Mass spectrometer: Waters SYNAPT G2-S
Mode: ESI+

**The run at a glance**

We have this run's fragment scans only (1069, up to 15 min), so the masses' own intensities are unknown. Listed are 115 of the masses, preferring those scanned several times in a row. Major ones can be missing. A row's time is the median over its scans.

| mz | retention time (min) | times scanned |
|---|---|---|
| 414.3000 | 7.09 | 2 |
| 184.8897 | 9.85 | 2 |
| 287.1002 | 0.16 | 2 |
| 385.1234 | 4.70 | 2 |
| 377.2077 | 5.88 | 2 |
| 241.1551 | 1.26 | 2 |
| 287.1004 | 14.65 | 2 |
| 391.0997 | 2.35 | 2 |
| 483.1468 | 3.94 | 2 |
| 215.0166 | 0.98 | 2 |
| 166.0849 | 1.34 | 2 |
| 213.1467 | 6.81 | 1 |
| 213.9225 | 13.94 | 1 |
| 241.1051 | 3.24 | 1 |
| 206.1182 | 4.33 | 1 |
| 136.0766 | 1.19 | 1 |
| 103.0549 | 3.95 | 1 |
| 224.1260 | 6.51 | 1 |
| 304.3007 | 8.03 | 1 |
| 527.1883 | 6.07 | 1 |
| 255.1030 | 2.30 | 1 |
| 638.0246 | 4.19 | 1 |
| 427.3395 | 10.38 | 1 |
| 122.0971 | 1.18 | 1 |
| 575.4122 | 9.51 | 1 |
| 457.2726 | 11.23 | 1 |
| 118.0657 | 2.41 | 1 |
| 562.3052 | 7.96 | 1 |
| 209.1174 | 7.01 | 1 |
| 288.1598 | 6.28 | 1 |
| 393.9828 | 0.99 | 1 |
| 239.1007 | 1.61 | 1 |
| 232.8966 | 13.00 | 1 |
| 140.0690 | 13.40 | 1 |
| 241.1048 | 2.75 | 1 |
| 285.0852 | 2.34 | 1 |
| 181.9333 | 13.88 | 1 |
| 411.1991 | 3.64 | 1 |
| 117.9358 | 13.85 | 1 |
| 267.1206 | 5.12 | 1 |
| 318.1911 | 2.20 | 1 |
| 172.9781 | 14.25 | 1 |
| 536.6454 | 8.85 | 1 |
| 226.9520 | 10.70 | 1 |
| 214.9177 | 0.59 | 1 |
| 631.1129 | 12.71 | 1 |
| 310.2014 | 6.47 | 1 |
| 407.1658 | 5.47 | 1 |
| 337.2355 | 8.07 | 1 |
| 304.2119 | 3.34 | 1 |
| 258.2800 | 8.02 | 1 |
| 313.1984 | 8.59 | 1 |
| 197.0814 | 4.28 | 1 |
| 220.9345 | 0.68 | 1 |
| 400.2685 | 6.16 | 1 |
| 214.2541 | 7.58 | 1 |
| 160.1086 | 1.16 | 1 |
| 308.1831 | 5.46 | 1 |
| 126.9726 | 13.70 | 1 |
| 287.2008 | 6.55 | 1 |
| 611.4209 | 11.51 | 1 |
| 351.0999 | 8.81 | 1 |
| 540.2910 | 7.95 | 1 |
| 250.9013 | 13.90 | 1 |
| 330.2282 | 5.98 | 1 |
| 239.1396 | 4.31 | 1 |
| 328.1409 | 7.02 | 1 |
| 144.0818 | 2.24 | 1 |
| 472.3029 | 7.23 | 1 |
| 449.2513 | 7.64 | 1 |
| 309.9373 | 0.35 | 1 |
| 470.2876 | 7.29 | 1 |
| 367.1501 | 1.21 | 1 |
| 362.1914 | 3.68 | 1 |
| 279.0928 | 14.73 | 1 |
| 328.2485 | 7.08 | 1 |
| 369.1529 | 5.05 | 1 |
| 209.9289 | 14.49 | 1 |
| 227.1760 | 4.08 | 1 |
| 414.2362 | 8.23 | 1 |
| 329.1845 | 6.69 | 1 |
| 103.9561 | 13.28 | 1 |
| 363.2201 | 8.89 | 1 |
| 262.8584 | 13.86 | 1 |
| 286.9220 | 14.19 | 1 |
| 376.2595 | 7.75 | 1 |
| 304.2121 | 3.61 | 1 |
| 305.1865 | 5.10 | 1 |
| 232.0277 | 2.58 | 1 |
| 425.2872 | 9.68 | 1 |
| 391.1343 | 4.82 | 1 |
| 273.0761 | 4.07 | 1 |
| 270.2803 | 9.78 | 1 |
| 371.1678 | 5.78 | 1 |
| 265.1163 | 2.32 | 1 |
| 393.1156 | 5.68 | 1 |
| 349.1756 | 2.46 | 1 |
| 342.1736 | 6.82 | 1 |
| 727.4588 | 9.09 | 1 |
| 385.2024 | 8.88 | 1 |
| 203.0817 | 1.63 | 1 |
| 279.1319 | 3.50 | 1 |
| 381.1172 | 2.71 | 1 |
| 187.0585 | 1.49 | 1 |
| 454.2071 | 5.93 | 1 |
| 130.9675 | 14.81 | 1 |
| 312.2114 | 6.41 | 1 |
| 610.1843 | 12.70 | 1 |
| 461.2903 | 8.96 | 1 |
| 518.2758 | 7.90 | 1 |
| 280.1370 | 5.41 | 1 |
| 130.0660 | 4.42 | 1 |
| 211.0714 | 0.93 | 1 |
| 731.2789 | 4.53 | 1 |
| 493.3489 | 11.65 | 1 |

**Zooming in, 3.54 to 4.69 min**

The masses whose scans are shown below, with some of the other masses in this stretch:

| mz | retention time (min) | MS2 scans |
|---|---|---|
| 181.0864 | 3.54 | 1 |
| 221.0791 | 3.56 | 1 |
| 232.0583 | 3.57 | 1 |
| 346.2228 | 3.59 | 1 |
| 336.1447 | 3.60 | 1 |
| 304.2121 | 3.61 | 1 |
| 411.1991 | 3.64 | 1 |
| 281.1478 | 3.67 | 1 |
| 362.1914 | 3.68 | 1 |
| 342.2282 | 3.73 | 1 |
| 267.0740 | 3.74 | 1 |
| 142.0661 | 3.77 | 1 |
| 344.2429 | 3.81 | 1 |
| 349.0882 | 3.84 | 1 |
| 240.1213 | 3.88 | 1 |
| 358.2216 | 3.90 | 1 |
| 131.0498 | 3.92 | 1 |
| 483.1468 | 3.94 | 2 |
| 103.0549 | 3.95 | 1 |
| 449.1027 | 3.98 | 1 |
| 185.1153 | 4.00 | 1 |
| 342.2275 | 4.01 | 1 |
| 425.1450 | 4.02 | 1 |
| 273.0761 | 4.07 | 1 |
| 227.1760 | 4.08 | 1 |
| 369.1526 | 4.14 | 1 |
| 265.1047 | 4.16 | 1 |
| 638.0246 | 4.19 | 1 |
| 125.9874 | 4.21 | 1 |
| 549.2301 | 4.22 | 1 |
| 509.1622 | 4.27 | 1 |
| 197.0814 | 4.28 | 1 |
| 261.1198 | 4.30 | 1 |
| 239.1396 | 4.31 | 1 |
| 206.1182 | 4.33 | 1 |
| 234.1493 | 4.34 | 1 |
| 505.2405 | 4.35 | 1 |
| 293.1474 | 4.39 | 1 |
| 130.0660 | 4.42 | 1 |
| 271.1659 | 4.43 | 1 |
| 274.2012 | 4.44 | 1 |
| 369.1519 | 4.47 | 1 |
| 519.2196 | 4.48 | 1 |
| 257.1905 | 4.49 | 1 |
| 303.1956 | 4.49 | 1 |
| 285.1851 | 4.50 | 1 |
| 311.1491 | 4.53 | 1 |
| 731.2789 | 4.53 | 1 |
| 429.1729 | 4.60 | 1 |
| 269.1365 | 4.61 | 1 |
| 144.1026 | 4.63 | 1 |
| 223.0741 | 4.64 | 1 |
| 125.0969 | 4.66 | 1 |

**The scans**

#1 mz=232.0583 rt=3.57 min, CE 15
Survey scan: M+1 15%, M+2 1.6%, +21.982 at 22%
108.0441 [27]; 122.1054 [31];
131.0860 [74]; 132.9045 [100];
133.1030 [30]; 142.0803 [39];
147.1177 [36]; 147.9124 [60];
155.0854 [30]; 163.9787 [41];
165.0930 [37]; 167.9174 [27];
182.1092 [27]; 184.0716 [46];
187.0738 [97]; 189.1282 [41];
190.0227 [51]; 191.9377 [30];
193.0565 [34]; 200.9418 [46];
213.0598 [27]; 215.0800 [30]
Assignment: No annotation.

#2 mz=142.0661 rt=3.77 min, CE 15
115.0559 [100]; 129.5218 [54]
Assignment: The ion is C10H8N+. A better scan would help confirm this. Some main peaks are unassigned, so the spectrum may be mixed. The spectrum may be mixed.

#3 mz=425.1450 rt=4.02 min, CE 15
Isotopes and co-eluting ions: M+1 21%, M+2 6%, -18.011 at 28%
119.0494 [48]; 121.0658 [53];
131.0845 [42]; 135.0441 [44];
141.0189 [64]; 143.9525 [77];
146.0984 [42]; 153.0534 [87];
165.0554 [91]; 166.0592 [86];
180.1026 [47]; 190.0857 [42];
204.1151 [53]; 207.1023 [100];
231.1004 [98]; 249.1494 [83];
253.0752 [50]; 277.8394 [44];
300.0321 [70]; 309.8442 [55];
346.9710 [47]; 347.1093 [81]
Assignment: Best ion formula, uncertain: C20H25O10+. A better scan would help confirm this.

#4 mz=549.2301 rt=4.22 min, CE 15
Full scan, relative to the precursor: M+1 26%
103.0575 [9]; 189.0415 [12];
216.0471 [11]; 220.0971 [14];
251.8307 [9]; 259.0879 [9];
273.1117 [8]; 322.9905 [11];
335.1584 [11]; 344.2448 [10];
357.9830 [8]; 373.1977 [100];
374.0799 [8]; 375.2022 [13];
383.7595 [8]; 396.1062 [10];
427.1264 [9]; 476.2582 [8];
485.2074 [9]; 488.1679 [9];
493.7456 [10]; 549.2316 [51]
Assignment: Best ion formula, uncertain: C26H38NaO11+. A better scan would help confirm this.
Assigned peaks: 549.2316 C26H38NaO11+ precursor; 427.1264 C19H23O11+; 373.1977 C20H30NaO5+

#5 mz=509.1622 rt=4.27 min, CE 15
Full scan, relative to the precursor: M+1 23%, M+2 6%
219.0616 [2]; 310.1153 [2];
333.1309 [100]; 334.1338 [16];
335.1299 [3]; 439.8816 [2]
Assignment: Best ion formula, uncertain: C22H30NaO12+. A better scan would help confirm this.
Assigned peaks: 333.1309 C16H22NaO6+

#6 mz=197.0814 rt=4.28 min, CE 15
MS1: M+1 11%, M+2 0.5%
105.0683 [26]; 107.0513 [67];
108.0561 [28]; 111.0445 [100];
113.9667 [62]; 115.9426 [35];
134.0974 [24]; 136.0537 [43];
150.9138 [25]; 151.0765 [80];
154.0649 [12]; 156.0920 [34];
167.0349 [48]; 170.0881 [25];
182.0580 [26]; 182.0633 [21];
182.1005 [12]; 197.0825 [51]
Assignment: The ion is C10H13O4+. Some main peaks are unassigned, so the spectrum may be mixed.

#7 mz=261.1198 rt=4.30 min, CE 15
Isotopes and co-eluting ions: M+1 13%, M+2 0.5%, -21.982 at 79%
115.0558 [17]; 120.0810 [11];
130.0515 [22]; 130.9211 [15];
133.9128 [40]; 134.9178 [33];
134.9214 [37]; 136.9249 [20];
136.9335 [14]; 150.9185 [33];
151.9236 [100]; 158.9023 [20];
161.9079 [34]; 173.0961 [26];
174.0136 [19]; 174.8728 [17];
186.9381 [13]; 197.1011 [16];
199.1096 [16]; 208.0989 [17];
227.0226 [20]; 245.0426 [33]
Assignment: The ion is C12H18N2NaO3+. Another ion of the same compound would help confirm this. Some main peaks are unassigned, so the spectrum may be mixed.

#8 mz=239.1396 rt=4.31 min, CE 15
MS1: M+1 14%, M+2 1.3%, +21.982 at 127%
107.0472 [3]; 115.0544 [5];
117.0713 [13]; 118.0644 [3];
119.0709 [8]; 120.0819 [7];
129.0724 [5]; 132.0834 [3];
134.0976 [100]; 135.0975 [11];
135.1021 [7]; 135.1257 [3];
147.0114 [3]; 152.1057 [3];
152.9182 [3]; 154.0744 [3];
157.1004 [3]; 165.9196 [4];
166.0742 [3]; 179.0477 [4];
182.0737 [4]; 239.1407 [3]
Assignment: Likely formula C12H18N2O3 ([M+H]+, ion C12H19N2O3+).
Assigned peaks: 239.1407 C12H19N2O3+ precursor; 134.0976 C9H12N+; 120.0819 C8H10N+; 119.0709 C5H11O3+; 117.0713 C9H9+; 115.0544 C9H7+
Candidates for C12H18N2O3 [M+H]+, with the chance of each: CC(=O)NC(CCCCn1cccc1)C(=O)O (in silico): 0.21; other: 0.79

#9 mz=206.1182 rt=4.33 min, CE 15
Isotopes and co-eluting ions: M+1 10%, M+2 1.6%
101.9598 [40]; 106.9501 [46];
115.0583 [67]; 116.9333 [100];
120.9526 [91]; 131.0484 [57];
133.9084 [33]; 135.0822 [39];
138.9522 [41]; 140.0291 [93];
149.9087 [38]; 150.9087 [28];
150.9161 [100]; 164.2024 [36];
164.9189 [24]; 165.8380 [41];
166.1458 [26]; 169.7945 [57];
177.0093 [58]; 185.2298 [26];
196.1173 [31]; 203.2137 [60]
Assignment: Best ion formula, uncertain: C12H16NO2+. A better scan would help confirm this. Some main peaks are unassigned, so the spectrum may be mixed.

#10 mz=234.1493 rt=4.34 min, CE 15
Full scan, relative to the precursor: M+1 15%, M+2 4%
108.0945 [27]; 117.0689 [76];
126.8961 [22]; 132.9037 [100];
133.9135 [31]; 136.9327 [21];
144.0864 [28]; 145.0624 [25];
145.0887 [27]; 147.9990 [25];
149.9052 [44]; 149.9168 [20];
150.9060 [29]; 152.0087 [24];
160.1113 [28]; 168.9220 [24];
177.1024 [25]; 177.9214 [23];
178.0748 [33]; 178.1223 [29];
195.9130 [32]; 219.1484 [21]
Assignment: Best ion formula, uncertain: C14H20NO2+. Some main peaks are unassigned, so the spectrum may be mixed.

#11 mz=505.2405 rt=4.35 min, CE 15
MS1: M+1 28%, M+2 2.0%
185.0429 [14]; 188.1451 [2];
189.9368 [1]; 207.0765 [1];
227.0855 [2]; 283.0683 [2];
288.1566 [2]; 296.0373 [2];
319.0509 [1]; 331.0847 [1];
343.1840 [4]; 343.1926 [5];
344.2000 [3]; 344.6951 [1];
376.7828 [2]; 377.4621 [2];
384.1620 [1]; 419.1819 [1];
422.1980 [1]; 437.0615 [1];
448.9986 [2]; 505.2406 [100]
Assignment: Best ion formula, uncertain: C25H38NaO9+.
Assigned peaks: 505.2406 C25H38NaO9+ precursor; 343.1926 C21H27O4+; 227.0855 C18H11+; 207.0765 C13H12NaO+; 185.0429 C6H10NaO5+

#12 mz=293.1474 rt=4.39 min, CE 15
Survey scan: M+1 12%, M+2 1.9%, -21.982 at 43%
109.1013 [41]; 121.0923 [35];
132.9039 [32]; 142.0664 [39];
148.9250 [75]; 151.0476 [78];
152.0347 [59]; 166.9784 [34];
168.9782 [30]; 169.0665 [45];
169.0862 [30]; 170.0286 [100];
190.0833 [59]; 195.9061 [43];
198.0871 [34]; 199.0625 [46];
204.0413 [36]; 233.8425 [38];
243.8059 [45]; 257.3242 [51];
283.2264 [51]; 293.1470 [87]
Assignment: The ion is C13H22N2NaO4+. A better scan would help confirm this. Some main peaks are unassigned, so the spectrum may be mixed.

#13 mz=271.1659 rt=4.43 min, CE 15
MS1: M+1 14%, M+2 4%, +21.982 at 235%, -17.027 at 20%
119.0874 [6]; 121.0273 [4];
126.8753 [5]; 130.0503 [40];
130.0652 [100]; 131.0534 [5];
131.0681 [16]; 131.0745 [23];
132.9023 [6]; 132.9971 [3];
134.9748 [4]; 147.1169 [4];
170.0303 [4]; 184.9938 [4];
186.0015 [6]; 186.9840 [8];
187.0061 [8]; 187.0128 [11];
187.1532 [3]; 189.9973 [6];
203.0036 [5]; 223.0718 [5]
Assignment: Likely formula C13H22N2O4 ([M+H]+, ion C13H23N2O4+). A better scan would help confirm this.
Assigned peaks: 147.1169 C11H15+; 130.0652 C9H8N+; 130.0503 C5H8NO3+; 121.0273 C7H5O2+

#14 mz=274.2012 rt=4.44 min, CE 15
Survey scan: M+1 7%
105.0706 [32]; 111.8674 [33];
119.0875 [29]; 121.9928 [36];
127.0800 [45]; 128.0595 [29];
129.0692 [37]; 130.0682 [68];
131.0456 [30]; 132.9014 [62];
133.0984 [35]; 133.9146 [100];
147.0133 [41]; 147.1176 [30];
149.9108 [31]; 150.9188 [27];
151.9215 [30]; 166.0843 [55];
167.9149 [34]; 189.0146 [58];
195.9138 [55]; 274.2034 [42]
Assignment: Best ion formula, uncertain: C14H28NO4+. The call may need more than this one scan. Some main peaks are unassigned, so the spectrum may be mixed.

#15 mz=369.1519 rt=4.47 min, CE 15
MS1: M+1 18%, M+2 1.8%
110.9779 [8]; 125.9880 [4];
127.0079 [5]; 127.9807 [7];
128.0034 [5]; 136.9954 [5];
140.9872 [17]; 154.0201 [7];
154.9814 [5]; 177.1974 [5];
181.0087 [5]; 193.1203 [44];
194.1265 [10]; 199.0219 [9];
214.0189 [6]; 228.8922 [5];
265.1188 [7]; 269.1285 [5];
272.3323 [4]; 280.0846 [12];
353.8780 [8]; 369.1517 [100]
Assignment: Best ion formula, uncertain: C16H26NaO8+. A better scan would help confirm this.

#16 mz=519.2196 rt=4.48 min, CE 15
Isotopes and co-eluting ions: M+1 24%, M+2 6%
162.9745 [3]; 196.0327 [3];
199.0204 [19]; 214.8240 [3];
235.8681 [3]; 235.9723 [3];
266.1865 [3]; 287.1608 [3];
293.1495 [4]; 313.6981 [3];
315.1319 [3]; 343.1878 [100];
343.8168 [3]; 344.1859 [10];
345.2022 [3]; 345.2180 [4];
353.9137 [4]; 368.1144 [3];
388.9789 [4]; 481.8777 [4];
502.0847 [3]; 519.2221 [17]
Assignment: Likely formula C25H36O10 ([M+Na]+, ion C25H36NaO10+).
Assigned peaks: 519.2221 C25H36NaO10+ precursor; 343.1878 C19H28NaO4+; 199.0204 C6H8NaO6+

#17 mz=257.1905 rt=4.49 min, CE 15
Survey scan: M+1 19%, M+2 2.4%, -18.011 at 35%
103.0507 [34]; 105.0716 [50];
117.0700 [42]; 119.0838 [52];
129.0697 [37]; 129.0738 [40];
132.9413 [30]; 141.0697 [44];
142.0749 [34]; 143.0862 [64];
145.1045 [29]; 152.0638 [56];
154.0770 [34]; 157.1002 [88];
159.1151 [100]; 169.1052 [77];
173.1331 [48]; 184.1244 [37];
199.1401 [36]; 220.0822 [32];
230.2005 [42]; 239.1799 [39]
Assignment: The ion is C18H25O+. Some main peaks are unassigned, so the spectrum may be mixed.

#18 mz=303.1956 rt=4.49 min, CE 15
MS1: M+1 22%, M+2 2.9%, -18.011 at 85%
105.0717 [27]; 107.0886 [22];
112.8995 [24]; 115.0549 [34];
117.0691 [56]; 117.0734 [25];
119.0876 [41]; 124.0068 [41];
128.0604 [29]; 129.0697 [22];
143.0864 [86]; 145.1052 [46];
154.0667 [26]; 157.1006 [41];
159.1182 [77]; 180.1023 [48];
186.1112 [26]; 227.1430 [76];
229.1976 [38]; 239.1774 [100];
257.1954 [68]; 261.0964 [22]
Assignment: The ion is C19H27O3+. Some main peaks are unassigned, so the spectrum may be mixed.

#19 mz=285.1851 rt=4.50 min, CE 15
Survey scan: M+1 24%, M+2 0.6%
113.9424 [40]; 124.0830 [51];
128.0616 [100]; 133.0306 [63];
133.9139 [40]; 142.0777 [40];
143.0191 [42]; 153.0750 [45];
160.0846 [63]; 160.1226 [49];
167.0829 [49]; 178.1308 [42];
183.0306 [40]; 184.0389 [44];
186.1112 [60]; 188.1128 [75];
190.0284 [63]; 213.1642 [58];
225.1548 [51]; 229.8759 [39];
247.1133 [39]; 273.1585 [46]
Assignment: Best ion formula, uncertain: C19H25O2+. Another ion of the same compound would help confirm this. Some main peaks are unassigned, so the spectrum may be mixed.

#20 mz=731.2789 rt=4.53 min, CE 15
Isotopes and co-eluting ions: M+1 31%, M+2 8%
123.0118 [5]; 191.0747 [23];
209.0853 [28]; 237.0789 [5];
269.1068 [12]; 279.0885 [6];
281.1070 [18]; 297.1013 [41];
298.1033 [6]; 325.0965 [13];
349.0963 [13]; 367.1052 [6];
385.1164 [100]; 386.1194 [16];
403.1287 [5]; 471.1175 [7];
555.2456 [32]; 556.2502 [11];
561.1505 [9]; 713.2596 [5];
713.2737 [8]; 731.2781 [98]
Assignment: Neutral losses: C6H8O6 to 555.2456. Ranked ion formulas (unconfirmed): C39H43N2O12+, score 0.23.

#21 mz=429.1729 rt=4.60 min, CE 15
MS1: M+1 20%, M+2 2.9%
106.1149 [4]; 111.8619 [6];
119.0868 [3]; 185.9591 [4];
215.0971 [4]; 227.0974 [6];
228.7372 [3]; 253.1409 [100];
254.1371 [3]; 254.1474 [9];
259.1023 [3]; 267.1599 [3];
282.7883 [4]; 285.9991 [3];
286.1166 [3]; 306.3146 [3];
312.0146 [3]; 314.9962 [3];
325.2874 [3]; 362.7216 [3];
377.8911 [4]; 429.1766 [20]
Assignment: The ion is C18H30NaO10+. A better scan would help confirm this.
Assigned peaks: 429.1766 C18H30NaO10+ precursor; 253.1409 C12H22NaO4+

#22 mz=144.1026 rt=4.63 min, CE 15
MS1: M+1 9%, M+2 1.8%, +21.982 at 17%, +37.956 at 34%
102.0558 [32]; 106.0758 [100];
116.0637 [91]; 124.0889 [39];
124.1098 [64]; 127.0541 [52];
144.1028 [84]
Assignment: Best ion formula, uncertain: C7H14NO2+. A better scan would help confirm this. Some main peaks are unassigned, so the spectrum may be mixed.

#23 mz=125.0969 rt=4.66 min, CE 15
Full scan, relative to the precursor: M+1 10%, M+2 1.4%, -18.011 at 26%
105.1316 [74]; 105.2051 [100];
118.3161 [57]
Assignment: Best ion formula, uncertain: C8H13O+. Another ion of the same compound would help confirm this. Some main peaks are unassigned, so the spectrum may be mixed.

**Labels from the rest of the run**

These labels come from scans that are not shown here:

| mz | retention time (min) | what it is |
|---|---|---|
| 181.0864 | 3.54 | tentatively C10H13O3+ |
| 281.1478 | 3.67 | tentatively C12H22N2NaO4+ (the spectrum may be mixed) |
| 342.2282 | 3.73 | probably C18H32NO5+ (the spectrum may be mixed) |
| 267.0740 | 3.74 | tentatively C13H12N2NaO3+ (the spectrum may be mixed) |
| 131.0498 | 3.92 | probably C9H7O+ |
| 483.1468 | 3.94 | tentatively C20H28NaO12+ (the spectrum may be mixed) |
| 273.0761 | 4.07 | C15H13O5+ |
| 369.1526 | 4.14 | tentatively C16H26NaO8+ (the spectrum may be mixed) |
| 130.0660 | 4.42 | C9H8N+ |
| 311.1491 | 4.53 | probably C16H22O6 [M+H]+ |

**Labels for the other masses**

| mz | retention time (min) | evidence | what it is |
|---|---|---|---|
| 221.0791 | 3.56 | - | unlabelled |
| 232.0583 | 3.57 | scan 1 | unlabelled |
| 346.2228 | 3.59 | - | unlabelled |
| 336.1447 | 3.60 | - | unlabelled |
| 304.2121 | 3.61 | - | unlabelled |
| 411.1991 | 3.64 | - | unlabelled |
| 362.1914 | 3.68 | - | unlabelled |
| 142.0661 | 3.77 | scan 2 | probably C10H8N+ (the spectrum may be mixed) |
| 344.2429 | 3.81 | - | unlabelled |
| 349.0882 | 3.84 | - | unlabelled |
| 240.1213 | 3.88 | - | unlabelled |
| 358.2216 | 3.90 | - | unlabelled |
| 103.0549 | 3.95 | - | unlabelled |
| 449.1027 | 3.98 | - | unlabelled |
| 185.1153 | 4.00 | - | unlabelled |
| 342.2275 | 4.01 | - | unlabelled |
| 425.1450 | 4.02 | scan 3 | tentatively C20H25O10+ |
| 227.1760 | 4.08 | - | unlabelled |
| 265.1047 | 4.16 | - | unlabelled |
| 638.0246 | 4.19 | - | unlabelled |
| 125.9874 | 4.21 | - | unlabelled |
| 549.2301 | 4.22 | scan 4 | tentatively C26H38NaO11+ |
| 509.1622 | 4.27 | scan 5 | tentatively C22H30NaO12+ |
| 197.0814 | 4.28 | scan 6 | probably C10H13O4+ (the spectrum may be mixed) |
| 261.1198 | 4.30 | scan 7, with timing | probably [M+Na]+ of the molecule that gives 239.1396 (C12H18N2O3) |
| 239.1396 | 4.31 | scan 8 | probably C12H18N2O3 [M+H]+ |
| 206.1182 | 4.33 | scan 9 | tentatively C12H16NO2+ (the spectrum may be mixed) |
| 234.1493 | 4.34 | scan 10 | tentatively C14H20NO2+ (the spectrum may be mixed) |
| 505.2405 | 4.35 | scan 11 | tentatively C25H38NaO9+ |
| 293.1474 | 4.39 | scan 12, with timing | probably [M+Na]+ of the molecule that gives 271.1659 (C13H22N2O4) |
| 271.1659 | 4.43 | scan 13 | probably C13H22N2O4 [M+H]+ |
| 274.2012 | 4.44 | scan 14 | tentatively C14H28NO4+ (the spectrum may be mixed) |
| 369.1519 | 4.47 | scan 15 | tentatively C16H26NaO8+ |
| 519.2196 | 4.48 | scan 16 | probably C25H36O10 [M+Na]+ |
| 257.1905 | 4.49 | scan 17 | probably C18H25O+ (the spectrum may be mixed) |
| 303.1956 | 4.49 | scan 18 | probably C19H27O3+ (the spectrum may be mixed) |
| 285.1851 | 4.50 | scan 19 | tentatively C19H25O2+ (the spectrum may be mixed) |
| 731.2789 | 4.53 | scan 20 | unlabelled |
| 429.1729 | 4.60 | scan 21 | probably C18H30NaO10+ |
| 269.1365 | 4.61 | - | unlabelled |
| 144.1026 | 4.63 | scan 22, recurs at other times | tentatively C7H14NO2+ (the spectrum may be mixed) (perhaps background, or a peak's tail) |
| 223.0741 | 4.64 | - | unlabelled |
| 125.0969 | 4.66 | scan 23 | tentatively C8H13O+ (the spectrum may be mixed) |

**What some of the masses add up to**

- At 4.31 min, 2 masses probably come from one molecule, C12H18N2O3: 239.1396 [M+H]+ and 261.1198 [M+Na]+.
- At 4.43 min, 2 masses probably come from one molecule, C13H22N2O4: 271.1659 [M+H]+ and 293.1474 [M+Na]+.